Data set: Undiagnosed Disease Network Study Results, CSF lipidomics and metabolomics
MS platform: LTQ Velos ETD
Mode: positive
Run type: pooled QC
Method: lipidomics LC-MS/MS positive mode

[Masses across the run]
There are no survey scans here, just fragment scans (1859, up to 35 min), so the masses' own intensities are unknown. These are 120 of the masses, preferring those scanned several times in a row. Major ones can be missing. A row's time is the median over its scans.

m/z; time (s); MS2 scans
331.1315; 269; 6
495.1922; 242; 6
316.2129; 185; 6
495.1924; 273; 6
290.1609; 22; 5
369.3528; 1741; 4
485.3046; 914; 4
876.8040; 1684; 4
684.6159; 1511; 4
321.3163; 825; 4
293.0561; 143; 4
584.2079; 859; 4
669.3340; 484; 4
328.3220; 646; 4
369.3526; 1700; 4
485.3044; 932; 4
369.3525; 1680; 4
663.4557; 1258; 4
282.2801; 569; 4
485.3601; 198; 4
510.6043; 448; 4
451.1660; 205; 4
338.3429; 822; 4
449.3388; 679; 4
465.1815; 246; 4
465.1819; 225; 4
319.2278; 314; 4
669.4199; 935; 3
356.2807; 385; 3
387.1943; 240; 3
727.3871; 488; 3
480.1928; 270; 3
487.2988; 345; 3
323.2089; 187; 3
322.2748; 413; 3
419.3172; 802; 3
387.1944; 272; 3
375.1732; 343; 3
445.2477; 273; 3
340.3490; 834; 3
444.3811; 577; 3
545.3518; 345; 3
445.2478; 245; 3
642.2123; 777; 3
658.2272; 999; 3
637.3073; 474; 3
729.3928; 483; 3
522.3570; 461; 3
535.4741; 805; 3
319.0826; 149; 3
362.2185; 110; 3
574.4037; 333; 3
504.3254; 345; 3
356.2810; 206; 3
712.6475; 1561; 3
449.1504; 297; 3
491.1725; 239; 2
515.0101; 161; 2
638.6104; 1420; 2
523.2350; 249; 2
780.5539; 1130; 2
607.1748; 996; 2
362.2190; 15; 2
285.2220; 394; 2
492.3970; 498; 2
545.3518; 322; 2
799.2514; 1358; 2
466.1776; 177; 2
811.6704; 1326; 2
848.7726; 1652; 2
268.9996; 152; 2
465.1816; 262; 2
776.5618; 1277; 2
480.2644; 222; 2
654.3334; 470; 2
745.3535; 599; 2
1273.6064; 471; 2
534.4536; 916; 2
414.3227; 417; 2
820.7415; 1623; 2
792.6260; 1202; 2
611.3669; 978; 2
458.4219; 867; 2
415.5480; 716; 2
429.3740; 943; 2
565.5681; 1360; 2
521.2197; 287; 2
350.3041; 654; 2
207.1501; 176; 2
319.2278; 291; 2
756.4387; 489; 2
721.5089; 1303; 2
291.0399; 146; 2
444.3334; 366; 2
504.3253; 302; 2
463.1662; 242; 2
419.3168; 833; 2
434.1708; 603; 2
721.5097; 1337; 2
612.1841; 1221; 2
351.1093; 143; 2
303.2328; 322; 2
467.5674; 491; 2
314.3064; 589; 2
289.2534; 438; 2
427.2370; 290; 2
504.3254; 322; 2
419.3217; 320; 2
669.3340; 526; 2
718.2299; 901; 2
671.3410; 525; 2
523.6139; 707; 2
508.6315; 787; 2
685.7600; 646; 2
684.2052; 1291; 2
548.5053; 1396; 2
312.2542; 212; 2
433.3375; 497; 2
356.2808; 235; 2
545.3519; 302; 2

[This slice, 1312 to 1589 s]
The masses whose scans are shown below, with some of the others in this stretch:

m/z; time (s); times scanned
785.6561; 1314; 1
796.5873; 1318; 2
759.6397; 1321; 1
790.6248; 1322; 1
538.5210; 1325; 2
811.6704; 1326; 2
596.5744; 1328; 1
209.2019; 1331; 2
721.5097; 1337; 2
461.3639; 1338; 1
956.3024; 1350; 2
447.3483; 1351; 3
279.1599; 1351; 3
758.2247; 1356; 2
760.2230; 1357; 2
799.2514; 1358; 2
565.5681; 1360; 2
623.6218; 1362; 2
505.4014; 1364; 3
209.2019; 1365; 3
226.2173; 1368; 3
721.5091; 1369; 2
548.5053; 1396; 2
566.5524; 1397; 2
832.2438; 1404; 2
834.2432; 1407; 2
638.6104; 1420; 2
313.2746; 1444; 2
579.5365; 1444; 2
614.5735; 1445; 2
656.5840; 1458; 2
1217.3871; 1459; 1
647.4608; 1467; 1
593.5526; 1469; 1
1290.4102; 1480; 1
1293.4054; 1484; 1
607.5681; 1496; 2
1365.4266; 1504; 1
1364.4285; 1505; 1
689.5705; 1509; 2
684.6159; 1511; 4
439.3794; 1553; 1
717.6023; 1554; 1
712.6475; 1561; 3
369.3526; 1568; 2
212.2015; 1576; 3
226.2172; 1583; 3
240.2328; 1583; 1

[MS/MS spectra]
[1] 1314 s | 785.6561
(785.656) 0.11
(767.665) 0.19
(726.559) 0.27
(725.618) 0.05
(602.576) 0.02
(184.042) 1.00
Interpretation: Ion formula probably C45H90N2O6P+. This scan alone may not settle the call.

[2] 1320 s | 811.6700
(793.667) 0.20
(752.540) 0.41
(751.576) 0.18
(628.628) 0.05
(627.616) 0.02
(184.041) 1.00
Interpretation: Ion C47H92N2O6P+, likely [M+H]+ of C47H91N2O6P; structure open. Likely class: Sphingolipids. This scan alone may not settle the call.

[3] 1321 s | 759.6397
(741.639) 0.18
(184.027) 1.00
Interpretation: Ion formula probably C43H88N2O6P+.

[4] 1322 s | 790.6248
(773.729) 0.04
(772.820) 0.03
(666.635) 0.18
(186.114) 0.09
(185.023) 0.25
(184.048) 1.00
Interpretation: Ion formula probably C44H87NO8P+. The selected precursor is its M+2 isotope peak.

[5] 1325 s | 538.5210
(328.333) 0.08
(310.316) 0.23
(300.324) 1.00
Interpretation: Ion formula probably C34H68NO3+.

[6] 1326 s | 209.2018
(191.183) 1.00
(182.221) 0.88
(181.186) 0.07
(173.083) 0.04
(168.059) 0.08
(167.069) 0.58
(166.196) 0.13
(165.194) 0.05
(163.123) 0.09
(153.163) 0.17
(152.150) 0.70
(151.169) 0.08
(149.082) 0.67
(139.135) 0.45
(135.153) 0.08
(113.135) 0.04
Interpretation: Ion formula C13H25N2+; adduct and structure open. This scan alone may not settle the call.

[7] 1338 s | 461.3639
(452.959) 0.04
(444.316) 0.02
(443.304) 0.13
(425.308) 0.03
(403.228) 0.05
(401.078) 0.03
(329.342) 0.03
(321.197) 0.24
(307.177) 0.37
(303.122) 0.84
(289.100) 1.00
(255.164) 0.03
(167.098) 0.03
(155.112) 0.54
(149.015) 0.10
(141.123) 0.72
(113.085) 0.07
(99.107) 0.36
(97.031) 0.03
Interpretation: Ion formula probably C29H49O4+. This scan alone may not settle the call. Much of the strong signal is not assigned to this ion.

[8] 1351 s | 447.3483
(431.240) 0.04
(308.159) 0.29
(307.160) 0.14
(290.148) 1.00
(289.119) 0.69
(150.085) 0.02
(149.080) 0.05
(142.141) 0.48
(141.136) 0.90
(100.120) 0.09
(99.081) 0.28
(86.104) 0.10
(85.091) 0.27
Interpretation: Ion formula probably C28H47O4+. Much of the strong signal is not assigned to this ion.

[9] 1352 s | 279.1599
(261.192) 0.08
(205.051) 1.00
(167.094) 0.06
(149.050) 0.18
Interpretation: Ion formula C16H23O4+; adduct and structure open. This scan alone may not settle the call. Much of the strong signal is not assigned to this ion.

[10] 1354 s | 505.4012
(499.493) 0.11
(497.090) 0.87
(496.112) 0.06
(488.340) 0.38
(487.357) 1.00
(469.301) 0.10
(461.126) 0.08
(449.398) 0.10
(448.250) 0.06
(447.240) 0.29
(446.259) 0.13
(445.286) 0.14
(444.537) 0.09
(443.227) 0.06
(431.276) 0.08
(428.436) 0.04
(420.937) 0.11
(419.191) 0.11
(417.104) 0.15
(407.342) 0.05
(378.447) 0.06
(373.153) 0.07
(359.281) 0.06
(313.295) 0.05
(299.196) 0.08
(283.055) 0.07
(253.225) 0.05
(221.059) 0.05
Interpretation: Ion formula probably C30H53N2O4+. This scan alone may not settle the call.

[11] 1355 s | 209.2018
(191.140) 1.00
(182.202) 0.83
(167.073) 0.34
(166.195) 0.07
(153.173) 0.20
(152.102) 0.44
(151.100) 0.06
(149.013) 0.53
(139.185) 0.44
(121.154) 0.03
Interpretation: Ion formula C13H25N2+; adduct and structure open. This scan alone may not settle the call.

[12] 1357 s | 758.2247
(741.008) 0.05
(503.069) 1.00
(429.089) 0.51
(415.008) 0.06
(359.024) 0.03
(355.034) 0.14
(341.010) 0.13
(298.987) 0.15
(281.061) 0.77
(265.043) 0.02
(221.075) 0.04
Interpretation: Likely siloxane background ion. This scan alone may not settle the call.

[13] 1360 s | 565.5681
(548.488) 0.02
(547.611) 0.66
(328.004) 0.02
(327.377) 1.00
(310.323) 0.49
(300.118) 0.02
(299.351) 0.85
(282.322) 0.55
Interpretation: Ion formula C36H73N2O2+; adduct and structure open. This scan alone may not settle the call. Much of the strong signal is not assigned to this ion.

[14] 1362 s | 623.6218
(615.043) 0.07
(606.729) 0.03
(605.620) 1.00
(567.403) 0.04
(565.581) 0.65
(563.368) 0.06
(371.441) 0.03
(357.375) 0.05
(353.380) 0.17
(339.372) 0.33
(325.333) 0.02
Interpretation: Likely inorganic or metal-containing ion. This scan alone may not settle the call.

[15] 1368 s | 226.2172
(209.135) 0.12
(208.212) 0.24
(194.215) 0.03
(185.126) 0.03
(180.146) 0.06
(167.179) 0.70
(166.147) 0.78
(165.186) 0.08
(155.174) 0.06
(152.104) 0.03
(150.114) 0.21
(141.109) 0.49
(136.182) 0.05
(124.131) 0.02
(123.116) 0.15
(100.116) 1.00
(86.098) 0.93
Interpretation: Ion formula probably C14H28NO+. This scan alone may not settle the call.

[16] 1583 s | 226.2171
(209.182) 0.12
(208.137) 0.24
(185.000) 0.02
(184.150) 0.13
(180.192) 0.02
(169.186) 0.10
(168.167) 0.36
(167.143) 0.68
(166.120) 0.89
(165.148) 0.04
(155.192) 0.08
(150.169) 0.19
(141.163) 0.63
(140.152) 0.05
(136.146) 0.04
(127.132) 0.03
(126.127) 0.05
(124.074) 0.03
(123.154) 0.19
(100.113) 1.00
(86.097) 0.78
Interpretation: Ion formula probably C14H28NO+.

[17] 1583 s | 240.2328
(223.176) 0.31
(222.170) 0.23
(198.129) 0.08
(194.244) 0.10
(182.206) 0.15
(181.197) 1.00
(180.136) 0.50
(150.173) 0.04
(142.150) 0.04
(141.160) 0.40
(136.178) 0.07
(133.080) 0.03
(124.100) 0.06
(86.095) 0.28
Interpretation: Ion formula probably C15H30NO+.

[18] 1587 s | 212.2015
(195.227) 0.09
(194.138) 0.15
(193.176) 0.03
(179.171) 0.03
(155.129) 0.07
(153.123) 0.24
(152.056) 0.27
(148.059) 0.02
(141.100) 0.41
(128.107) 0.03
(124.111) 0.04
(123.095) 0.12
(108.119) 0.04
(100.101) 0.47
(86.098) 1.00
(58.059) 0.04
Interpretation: Ion formula probably C13H26NO+.

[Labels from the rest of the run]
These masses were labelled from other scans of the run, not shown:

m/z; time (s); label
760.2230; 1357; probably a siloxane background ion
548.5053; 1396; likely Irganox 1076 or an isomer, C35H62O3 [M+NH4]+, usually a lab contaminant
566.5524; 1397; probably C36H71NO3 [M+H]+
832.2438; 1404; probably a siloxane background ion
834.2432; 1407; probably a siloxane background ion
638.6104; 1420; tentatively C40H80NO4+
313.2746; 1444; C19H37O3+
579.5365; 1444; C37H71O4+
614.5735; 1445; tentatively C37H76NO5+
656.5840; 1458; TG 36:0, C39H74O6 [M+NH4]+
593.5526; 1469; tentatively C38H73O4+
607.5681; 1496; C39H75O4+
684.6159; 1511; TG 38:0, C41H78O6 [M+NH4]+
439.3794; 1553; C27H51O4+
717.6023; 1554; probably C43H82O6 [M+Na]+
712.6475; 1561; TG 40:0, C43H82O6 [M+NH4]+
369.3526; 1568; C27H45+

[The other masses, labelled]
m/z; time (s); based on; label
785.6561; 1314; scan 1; tentatively C45H90N2O6P+
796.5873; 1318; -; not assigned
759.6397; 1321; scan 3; tentatively C43H88N2O6P+
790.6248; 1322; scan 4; perhaps an isotope peak of C44H87NO8P+
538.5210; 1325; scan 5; tentatively C34H68NO3+
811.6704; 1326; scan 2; probably C47H91N2O6P [M+H]+
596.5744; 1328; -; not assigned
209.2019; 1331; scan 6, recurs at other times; probably C13H25N2+ (perhaps background, or a peak's tail)
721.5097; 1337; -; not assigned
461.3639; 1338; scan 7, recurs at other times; tentatively C29H49O4+ (the spectrum may be mixed) (perhaps background, or a peak's tail)
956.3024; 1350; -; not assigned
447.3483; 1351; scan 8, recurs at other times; tentatively C28H47O4+ (the spectrum may be mixed) (perhaps background, or a peak's tail)
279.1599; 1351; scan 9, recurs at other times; probably C16H23O4+ (the spectrum may be mixed) (perhaps background, or a peak's tail)
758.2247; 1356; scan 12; probably a siloxane background ion
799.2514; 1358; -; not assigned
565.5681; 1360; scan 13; probably C36H73N2O2+ (the spectrum may be mixed)
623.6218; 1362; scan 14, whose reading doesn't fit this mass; not assigned
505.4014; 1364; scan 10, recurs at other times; tentatively C30H53N2O4+ (perhaps background, or a peak's tail)
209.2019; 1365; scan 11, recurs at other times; probably C13H25N2+ (perhaps background, or a peak's tail)
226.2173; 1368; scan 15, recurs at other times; tentatively C14H28NO+ (perhaps background, or a peak's tail)
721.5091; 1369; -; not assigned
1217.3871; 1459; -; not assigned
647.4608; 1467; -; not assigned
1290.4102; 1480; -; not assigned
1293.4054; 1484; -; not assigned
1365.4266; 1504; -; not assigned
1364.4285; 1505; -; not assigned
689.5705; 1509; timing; probably [M+Na]+ of the molecule that gives 684.6159 (TG 38:0)
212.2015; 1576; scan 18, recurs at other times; tentatively C13H26NO+ (perhaps background, or a peak's tail)
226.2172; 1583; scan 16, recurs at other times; tentatively C14H28NO+ (perhaps background, or a peak's tail)
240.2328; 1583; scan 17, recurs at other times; tentatively C15H30NO+ (perhaps background, or a peak's tail)

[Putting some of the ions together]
- At 1511 s, 2 masses probably come from one molecule, TG 38:0 (C41H78O6): 684.6159 [M+NH4]+ and 689.5705 [M+Na]+.